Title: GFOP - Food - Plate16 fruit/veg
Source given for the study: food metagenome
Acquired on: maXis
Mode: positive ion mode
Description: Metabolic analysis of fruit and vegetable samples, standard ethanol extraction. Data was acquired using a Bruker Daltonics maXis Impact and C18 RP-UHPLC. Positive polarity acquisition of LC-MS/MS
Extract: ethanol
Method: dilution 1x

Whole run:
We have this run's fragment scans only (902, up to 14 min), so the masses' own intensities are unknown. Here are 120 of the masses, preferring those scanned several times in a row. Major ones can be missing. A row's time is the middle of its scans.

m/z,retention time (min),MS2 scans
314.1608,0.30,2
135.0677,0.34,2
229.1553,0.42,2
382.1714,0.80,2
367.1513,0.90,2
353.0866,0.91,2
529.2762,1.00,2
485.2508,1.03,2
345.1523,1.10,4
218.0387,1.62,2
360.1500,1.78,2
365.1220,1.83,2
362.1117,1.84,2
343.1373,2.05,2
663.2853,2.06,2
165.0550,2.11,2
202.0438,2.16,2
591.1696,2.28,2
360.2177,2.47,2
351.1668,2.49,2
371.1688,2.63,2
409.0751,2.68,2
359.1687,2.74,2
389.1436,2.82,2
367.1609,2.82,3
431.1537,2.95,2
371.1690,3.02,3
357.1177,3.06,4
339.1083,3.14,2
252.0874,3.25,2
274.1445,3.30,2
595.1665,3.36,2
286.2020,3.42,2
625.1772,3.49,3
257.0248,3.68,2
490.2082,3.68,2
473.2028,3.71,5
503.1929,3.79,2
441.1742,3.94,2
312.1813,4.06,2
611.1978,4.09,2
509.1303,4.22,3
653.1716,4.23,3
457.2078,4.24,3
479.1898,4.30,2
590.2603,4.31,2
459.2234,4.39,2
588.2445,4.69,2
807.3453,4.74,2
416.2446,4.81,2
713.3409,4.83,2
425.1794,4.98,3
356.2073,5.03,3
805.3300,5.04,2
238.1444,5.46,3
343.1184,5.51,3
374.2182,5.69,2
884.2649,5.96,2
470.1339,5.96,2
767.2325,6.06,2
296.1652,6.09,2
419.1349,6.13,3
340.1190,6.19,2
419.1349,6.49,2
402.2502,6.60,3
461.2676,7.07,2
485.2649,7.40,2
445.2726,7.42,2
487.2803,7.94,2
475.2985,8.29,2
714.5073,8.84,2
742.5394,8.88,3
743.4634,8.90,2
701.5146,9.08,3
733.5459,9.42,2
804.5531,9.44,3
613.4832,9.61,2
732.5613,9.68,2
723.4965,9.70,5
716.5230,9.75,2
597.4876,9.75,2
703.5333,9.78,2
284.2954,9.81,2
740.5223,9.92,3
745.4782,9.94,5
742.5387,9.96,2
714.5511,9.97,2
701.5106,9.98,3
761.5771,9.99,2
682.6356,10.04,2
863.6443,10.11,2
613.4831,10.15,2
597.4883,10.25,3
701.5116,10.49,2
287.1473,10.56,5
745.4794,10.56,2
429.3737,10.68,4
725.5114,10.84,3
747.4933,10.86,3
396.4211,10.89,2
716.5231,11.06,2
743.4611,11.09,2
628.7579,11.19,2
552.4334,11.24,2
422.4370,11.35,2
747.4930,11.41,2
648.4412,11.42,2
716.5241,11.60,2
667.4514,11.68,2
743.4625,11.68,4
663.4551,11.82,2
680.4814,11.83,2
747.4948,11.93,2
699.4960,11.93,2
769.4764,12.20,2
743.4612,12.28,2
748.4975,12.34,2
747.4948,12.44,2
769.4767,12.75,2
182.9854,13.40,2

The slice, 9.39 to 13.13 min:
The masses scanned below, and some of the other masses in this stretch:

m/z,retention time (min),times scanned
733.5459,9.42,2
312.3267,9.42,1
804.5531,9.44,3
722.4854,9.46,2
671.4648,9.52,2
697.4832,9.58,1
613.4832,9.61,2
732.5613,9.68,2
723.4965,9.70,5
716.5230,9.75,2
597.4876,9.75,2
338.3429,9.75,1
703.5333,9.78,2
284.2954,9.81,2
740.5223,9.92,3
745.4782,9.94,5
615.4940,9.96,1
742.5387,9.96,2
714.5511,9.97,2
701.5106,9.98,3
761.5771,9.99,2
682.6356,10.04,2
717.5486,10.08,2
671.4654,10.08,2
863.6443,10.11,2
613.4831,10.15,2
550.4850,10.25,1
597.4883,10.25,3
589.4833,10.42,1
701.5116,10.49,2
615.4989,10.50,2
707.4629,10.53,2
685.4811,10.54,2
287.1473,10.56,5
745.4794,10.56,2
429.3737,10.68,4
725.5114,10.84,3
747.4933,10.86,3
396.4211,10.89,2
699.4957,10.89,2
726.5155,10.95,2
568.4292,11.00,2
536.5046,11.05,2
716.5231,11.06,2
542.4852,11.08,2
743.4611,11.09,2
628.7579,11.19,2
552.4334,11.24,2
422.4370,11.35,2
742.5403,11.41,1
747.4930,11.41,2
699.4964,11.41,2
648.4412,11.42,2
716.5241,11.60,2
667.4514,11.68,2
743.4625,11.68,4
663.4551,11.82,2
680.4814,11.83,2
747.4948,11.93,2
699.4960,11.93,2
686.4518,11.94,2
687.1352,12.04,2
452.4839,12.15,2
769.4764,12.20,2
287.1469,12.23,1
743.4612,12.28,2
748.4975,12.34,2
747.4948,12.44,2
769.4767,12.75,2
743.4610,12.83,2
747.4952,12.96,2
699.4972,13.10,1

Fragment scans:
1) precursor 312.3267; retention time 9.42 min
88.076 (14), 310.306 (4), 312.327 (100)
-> Likely formula C20H41NO ([M+H]+, ion C20H42NO+). Estimated probability 0.70.
Peak assignments:
  m/z 312.327 C20H42NO+ precursor
  m/z 88.076 C4H10NO+

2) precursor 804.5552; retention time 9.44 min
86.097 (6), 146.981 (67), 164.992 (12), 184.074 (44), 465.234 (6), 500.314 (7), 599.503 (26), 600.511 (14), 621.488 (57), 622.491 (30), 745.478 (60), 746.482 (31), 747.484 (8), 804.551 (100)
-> Tentatively the lipid PC 36:4 (C44H80NO8P, [M+Na]+). Estimated probability 0.61.
Peak assignments:
  m/z 804.551 C44H80NNaO8P+ precursor
  m/z 745.478 C41H71NaO8P+
  m/z 622.491 C35H70NNaO4P+
  m/z 621.488 C41H65O4+
  m/z 500.314 C26H47NO6P+
  m/z 164.992 C2H7NaO5P+
  m/z 146.981 C2H5NaO4P+
  m/z 86.097 C5H12N+

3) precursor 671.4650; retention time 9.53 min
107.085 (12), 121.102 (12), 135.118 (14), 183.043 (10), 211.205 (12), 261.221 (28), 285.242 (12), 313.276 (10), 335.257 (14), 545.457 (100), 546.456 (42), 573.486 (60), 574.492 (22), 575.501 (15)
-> Tentatively CCC=CCC=CCC=CCCCCCCCC(=O)OC(COC(=O)CCCCCCCCCCCCC)COP(=O)(O)OCC or a related isomer (C37H67O8P, [M+H]+). Estimated probability 0.52. Likely class: Glycerophospholipids.
Peak assignments:
  m/z 575.501 C37H67O4+
  m/z 573.486 C37H65O4+
  m/z 545.457 C35H61O4+
  m/z 335.257 C21H35O3+
  m/z 285.242 C17H33O3+
  m/z 261.221 C18H29O+
  m/z 211.205 C14H27O+
  m/z 183.043 C5H12O5P+
  m/z 121.102 C9H13+
  m/z 107.085 C8H11+

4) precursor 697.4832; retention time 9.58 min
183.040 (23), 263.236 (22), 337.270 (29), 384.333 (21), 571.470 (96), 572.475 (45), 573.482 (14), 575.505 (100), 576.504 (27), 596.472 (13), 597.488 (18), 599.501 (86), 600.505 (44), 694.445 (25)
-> Tentatively CCC=CCC=CCC=CCCCCCCCC(=O)OC(COC(=O)CCCCCCCC=CCCCCCC)COP(=O)(O)OCC or a related isomer (C39H69O8P, [M+H]+). Estimated probability 0.52.
Possible structures for C39H69O8P [M+H]+ (probability):
  CCC=CCC=CCC=CCCCCCCCC(=O)OC(COC(=O)CCCCCCCC=CCCCCCC)COP(=O)(O)OCC (0.34)
  CCC=CCC=CCC=CCCCCCCCCCC(=O)OC(COC(=O)CCCCCCCC=CCCCC)COP(=O)(O)OCC (0.06)
  CCC=CCC=CCC=CCCCCCCCC(=O)OCC(COP(=O)(O)OCC)OC(=O)CCCCCCCC=CCCCCCC (in silico) (0.04)
  not listed (0.56)
Peak assignments:
  m/z 599.501 C39H67O4+
  m/z 597.488 C39H65O4+
  m/z 575.505 C37H67O4+
  m/z 571.470 C37H63O4+

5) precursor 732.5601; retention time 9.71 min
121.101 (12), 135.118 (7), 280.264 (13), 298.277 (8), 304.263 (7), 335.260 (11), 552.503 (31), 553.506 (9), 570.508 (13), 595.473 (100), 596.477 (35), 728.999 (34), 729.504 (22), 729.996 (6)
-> Composition C40H78NO10+; not identified further. This scan alone may not settle the call.

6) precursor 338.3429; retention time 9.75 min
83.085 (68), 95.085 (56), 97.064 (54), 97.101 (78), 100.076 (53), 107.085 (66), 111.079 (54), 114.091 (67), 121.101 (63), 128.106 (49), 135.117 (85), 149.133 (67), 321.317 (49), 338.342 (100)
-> Likely formula C22H43NO ([M+H]+, ion C22H44NO+). Estimated probability 0.96. Likely class: Fatty Acyls.
Peak assignments:
  m/z 338.342 C22H44NO+ precursor
  m/z 149.133 C11H17+
  m/z 135.117 C10H15+
  m/z 128.106 C7H14NO+
  m/z 121.101 C9H13+
  m/z 114.091 C6H12NO+
  m/z 107.085 C8H11+
  m/z 100.076 C5H10NO+
  m/z 97.101 C7H13+
  m/z 97.064 C6H9O+
  m/z 95.085 C7H11+
  m/z 83.085 C6H11+

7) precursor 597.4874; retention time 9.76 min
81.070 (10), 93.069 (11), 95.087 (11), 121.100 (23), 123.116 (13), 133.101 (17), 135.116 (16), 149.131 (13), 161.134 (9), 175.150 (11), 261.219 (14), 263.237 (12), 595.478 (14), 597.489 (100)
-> Likely formula C39H66O5 ([M+H-H2O]+, ion C39H65O4+). This scan alone may not settle the call. Estimated probability 0.82.
Peak assignments:
  m/z 597.489 C39H65O4+ precursor
  m/z 263.237 C18H31O+
  m/z 135.116 C10H15+
  m/z 133.101 C10H13+
  m/z 123.116 C9H15+
  m/z 121.100 C9H13+
  m/z 93.069 C7H9+
  m/z 81.070 C6H9+

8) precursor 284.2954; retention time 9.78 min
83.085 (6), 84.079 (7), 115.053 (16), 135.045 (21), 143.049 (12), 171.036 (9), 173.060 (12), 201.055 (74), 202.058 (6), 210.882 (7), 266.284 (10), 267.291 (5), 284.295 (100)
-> Composition C18H38NO+; not identified further. This scan alone may not settle the call.

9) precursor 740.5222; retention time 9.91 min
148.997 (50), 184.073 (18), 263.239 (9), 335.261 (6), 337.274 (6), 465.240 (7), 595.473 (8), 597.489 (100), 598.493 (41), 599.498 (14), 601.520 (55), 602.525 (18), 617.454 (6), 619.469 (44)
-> Best ion formula, uncertain: C41H75NO8P+. Estimated probability 0.88.
Peak assignments:
  m/z 619.469 C34H68O7P+
  m/z 617.454 C34H66O7P+
  m/z 601.520 C39H69O4+
  m/z 597.489 C39H65O4+
  m/z 595.473 C39H63O4+
  m/z 337.274 C21H37O3+
  m/z 184.073 C5H15NO4P+

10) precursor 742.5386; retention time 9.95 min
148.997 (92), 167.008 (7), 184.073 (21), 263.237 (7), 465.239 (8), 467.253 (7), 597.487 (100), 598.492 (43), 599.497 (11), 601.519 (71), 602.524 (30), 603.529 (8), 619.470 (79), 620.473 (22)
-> Composition C41H77NO8P+; not identified further. Estimated probability 0.96. Likely class: Glycerophospholipids. This scan alone may not settle the call.
Peak assignments:
  m/z 619.470 C34H68O7P+
  m/z 601.519 C39H69O4+
  m/z 263.237 C18H31O+
  m/z 184.073 C5H15NO4P+

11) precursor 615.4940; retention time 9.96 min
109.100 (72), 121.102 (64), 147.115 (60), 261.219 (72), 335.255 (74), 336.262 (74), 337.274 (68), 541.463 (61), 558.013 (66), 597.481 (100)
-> Best ion formula, uncertain: C39H65O5+. What was isolated is the M+2 isotope of that ion.

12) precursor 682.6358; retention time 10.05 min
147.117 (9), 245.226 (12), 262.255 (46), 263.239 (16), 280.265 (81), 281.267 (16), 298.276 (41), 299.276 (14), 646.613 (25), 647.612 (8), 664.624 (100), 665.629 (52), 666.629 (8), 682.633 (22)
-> Mass differences fit H2O to 664.624, 2 H2O to 646.613. Fragments with one fitting formula: 147.117 C11H15+.

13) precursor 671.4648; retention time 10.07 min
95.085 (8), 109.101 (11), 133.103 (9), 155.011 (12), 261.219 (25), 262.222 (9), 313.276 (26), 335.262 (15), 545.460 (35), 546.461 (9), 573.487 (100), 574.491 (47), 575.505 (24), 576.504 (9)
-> Best ion formula, uncertain: C37H68O8P+. This spectrum alone may not be enough to confirm it.

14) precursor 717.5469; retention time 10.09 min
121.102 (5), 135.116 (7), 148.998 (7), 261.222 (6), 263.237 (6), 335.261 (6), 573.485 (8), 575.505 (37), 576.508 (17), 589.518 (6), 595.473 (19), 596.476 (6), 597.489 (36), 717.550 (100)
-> Unknown.

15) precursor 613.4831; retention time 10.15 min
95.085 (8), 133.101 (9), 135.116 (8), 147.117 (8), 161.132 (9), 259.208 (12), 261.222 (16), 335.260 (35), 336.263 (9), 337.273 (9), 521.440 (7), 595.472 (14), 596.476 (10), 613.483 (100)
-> Composition C39H65O5+; not identified further. Estimated probability 1.00.
Peak assignments:
  m/z 613.483 C39H65O5+ precursor
  m/z 595.472 C39H63O4+
  m/z 337.273 C21H37O3+
  m/z 261.222 C18H29O+
  m/z 161.132 C12H17+
  m/z 147.117 C11H15+
  m/z 135.116 C10H15+
  m/z 133.101 C10H13+
  m/z 95.085 C7H11+

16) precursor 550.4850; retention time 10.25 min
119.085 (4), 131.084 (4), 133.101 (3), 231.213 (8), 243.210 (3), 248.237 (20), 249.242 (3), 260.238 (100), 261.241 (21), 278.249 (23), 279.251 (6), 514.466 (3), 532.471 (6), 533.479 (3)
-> Likely formula C34H63NO4 ([M+H]+, ion C34H64NO4+). Estimated probability 0.96. Likely class: Fatty Acyls.
Peak assignments:
  m/z 532.471 C34H62NO3+
  m/z 278.249 C18H32NO+
  m/z 260.238 C18H30N+
  m/z 248.237 C17H30N+

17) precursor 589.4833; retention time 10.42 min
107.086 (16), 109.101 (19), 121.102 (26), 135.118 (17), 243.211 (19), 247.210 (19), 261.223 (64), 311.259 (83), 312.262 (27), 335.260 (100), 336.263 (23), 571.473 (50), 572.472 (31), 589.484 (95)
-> Composition C37H65O5+; not identified further. This scan alone may not settle the call.

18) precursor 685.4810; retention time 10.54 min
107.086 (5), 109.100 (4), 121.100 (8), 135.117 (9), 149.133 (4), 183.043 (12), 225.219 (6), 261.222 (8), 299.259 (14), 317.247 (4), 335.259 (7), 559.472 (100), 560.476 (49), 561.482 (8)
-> Tentatively CCC=CCC=CCC=CCCCCCCCC(=O)OC(COC(=O)CCCCCCCCCCCCCC)COP(=O)(O)OCC or a related isomer (C38H69O8P, [M+H]+). Estimated probability 0.51.
Peak assignments:
  m/z 559.472 C36H63O4+
  m/z 335.259 C21H35O3+
  m/z 317.247 C21H33O2+
  m/z 261.222 C18H29O+
  m/z 135.117 C10H15+
  m/z 121.100 C9H13+
  m/z 107.086 C8H11+

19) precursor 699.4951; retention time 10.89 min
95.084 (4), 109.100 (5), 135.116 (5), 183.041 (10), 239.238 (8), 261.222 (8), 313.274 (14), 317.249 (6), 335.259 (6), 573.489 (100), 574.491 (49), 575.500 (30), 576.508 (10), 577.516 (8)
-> Tentatively CCC=CCC=CCC=CCCCCCCCC(=O)OC(COC(=O)CCCCCCCCCCCCCCC)COP(=O)(O)OCC or a related isomer (C39H71O8P, [M+H]+). Estimated probability 0.68. Likely class: Glycerophospholipids.
Peak assignments:
  m/z 577.516 C37H69O4+
  m/z 573.489 C37H65O4+
  m/z 335.259 C21H35O3+
  m/z 313.274 C19H37O3+
  m/z 239.238 C16H31O+
  m/z 183.041 C5H12O5P+
  m/z 135.116 C10H15+

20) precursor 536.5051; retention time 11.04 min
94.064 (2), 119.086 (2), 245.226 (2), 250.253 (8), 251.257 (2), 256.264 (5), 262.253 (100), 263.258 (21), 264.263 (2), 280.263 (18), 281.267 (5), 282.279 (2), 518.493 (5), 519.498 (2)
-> Tentatively the lipid Cer 34:2;O2 (C34H65NO3, [M+H]+). Estimated probability 0.54.
Peak assignments:
  m/z 518.493 C34H64NO2+
  m/z 280.263 C18H34NO+
  m/z 262.253 C18H32N+
  m/z 256.264 C16H34NO+
  m/z 250.253 C17H32N+

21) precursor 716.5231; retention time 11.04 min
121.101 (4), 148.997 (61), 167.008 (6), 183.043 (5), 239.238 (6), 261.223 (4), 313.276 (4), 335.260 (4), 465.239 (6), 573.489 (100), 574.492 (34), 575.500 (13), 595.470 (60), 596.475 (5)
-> Best ion formula, uncertain: C39H75NO8P+. Estimated probability 0.76.
Peak assignments:
  m/z 595.470 C32H68O7P+
  m/z 573.489 C37H65O4+
  m/z 239.238 C16H31O+

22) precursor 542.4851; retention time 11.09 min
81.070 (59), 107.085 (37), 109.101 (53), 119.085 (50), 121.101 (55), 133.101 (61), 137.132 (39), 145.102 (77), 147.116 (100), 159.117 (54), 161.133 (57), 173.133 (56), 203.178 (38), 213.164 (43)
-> Fragments with one fitting formula: 173.133 C13H17+, 161.133 C12H17+, 159.117 C12H15+, 147.116 C11H15+, 145.102 C11H13+, 137.132 C10H17+, 133.101 C10H13+, 121.101 C9H13+, 119.085 C9H11+, 109.101 C8H13+, 107.085 C8H11+, 81.070 C6H9+.

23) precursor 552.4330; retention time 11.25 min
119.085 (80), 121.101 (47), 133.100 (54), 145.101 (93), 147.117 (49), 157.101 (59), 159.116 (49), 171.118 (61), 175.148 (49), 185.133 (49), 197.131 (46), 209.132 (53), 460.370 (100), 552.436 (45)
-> Fragments with one fitting formula: 159.116 C12H15+, 157.101 C12H13+, 147.117 C11H15+, 145.101 C11H13+, 121.101 C9H13+, 119.085 C9H11+.

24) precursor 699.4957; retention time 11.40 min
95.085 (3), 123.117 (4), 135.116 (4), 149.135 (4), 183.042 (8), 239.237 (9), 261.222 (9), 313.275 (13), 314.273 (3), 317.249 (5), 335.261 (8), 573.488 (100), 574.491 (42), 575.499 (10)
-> Tentatively CCC=CCC=CCC=CCCCCCCCC(=O)OC(COC(=O)CCCCCCCCCCCCCCC)COP(=O)(O)OCC or a related isomer (C39H71O8P, [M+H]+). Estimated probability 0.68.
Peak assignments:
  m/z 573.488 C37H65O4+
  m/z 261.222 C18H29O+
  m/z 239.237 C16H31O+
  m/z 183.042 C5H12O5P+
  m/z 135.116 C10H15+

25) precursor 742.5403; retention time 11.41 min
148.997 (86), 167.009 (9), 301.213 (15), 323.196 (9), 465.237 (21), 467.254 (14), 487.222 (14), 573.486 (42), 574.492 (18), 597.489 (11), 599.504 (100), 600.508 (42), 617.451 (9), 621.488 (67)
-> Best ion formula, uncertain: C41H77NO8P+. Another ion of the same compound would help confirm this. Estimated probability 0.76.
Peak assignments:
  m/z 621.488 C37H68NO4P+•
  m/z 617.451 C34H66O7P+
  m/z 599.504 C39H67O4+
  m/z 597.489 C39H65O4+
  m/z 573.486 C37H65O4+

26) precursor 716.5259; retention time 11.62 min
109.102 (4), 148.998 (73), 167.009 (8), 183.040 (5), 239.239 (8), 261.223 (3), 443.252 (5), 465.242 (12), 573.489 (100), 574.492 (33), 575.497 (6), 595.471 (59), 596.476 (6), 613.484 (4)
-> Best ion formula, uncertain: C39H75NO8P+. Estimated probability 0.76.
Peak assignments:
  m/z 595.471 C32H68O7P+
  m/z 573.489 C37H65O4+
  m/z 109.102 C8H13+

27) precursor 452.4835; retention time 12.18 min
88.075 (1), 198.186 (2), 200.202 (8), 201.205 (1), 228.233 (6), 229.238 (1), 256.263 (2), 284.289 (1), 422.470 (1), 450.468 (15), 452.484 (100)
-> Likely formula C30H61NO ([M+H]+, ion C30H62NO+).

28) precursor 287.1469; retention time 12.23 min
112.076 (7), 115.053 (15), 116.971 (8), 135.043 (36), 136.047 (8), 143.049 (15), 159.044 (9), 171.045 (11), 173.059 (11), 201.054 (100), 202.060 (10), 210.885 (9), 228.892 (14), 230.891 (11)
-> Best ion formula, uncertain: C17H20NO3+. What was isolated is the M+1 isotope of that ion. Estimated probability 0.72.

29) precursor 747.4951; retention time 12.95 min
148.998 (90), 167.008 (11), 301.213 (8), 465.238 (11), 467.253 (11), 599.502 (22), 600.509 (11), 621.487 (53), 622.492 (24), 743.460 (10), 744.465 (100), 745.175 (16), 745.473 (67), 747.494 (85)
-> Composition C41H73NaO8P+; not identified further. Estimated probability 0.96.
Peak assignments:
  m/z 747.494 C41H73NaO8P+ precursor
  m/z 467.253 C23H41NaO6P+
  m/z 301.213 C18H30NaO2+
  m/z 167.008 C2H9NaO5P+
  m/z 148.998 C2H7NaO4P+

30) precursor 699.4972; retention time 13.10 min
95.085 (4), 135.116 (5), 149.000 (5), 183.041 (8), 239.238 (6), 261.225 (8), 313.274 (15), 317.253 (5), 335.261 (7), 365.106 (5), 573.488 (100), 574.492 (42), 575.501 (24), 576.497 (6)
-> Tentatively CCC=CCC=CCC=CCCCCCCCC(=O)OC(COC(=O)CCCCCCCCCCCCCCC)COP(=O)(O)OCC or a related isomer (C39H71O8P, [M+H]+). Estimated probability 0.67.
Peak assignments:
  m/z 575.501 C37H67O4+
  m/z 573.488 C37H65O4+
  m/z 313.274 C19H37O3+
  m/z 183.041 C5H12O5P+
  m/z 149.000 C4H6O4P+
  m/z 135.116 C10H15+
  m/z 95.085 C7H11+

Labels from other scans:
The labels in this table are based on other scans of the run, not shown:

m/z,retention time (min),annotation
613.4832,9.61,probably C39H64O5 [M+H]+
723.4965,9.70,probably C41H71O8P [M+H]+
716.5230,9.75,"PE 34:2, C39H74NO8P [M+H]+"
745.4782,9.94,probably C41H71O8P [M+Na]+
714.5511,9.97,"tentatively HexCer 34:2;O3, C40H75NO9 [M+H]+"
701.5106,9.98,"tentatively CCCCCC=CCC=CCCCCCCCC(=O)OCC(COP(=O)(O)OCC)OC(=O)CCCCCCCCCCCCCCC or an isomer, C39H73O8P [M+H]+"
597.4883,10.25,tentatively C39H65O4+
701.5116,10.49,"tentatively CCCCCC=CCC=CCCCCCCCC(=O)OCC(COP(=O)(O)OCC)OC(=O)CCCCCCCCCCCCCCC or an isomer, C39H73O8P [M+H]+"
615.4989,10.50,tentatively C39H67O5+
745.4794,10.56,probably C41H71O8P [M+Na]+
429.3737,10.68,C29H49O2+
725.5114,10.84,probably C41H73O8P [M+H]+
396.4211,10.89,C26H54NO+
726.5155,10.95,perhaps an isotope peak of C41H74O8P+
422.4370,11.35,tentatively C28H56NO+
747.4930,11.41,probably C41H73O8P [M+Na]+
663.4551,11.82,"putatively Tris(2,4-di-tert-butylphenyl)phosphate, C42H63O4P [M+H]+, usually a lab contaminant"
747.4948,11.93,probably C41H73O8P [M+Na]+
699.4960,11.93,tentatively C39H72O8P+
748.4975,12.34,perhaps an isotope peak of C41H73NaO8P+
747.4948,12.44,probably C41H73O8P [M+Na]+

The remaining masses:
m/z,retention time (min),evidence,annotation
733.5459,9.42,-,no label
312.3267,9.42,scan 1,probably C20H41NO [M+H]+
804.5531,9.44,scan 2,"tentatively PC 36:4, C44H80NO8P [M+Na]+"
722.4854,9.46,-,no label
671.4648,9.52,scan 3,"tentatively CCC=CCC=CCC=CCCCCCCCC(=O)OC(COC(=O)CCCCCCCCCCCCC)COP(=O)(O)OCC or an isomer, C37H67O8P [M+H]+"
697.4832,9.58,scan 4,"tentatively CCC=CCC=CCC=CCCCCCCCC(=O)OC(COC(=O)CCCCCCCC=CCCCCCC)COP(=O)(O)OCC or an isomer, C39H69O8P [M+H]+"
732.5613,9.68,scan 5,probably C40H78NO10+
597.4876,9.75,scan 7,probably C39H66O5 [M+H-H2O]+
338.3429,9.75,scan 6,probably C22H43NO [M+H]+
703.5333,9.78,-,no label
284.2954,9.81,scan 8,probably C18H38NO+
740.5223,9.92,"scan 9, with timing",probably [M+NH4]+ of the molecule that gives 745.4782 (C41H71O8P)
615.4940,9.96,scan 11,perhaps an isotope peak of C39H65O5+
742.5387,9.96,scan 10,probably C41H77NO8P+
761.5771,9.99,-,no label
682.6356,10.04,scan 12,no label
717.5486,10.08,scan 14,no label
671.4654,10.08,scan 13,tentatively C37H68O8P+
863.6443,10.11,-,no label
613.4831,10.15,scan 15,C39H65O5+
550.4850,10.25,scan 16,probably C34H63NO4 [M+H]+
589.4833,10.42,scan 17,probably C37H65O5+
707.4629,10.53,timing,probably [M+Na]+ of the molecule that gives 685.4811 (C38H69O8P)
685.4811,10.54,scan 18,"tentatively CCC=CCC=CCC=CCCCCCCCC(=O)OC(COC(=O)CCCCCCCCCCCCCC)COP(=O)(O)OCC or an isomer, C38H69O8P [M+H]+"
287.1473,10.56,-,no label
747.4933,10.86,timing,probably [M+Na]+ of the molecule that gives 725.5114 (C41H73O8P)
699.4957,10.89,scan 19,"tentatively CCC=CCC=CCC=CCCCCCCCC(=O)OC(COC(=O)CCCCCCCCCCCCCCC)COP(=O)(O)OCC or an isomer, C39H71O8P [M+H]+"
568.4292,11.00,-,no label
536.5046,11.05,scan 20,"tentatively Cer 34:2;O2, C34H65NO3 [M+H]+"
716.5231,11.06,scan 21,tentatively C39H75NO8P+
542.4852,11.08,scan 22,no label
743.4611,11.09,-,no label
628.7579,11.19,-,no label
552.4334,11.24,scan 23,no label
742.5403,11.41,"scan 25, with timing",probably [M+NH4]+ of the molecule that gives 747.4930 (C41H73O8P)
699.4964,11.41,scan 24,"tentatively CCC=CCC=CCC=CCCCCCCCC(=O)OC(COC(=O)CCCCCCCCCCCCCCC)COP(=O)(O)OCC or an isomer, C39H71O8P [M+H]+"
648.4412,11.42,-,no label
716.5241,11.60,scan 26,tentatively C39H75NO8P+
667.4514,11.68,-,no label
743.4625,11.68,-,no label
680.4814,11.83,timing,"probably [M+NH4]+ of the molecule that gives 663.4551 (putatively Tris(2,4-di-tert-butylphenyl)phosphate), usually a lab contaminant"
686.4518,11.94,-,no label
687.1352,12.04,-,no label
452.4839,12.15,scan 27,probably C30H61NO [M+H]+
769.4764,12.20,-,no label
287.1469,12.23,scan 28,perhaps an isotope peak of C17H20NO3+
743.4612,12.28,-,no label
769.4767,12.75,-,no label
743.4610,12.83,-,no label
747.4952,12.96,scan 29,C41H73NaO8P+
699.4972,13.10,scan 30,"tentatively CCC=CCC=CCC=CCCCCCCCC(=O)OC(COC(=O)CCCCCCCCCCCCCCC)COP(=O)(O)OCC or an isomer, C39H71O8P [M+H]+"

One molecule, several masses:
- At 9.94 min, 2 masses probably come from one molecule, C41H71O8P: 745.4782 [M+Na]+ and 740.5223 [M+NH4]+.
- At 10.54 min, 2 masses probably come from one molecule, tentatively CCC=CCC=CCC=CCCCCCCCC(=O)OC(COC(=O)CCCCCCCCCCCCCC)COP(=O)(O)OCC or an isomer (C38H69O8P): 685.4811 [M+H]+ and 707.4629 [M+Na]+.
- At 10.84 min, 2 masses probably come from one molecule, C41H73O8P: 725.5114 [M+H]+ and 747.4933 [M+Na]+.
- At 11.41 min, 2 masses probably come from one molecule, C41H73O8P: 747.4930 [M+Na]+ and 742.5403 [M+NH4]+.
- At 11.82 min, 2 masses probably come from one molecule, putatively Tris(2,4-di-tert-butylphenyl)phosphate (C42H63O4P), usually a lab contaminant: 663.4551 [M+H]+ and 680.4814 [M+NH4]+.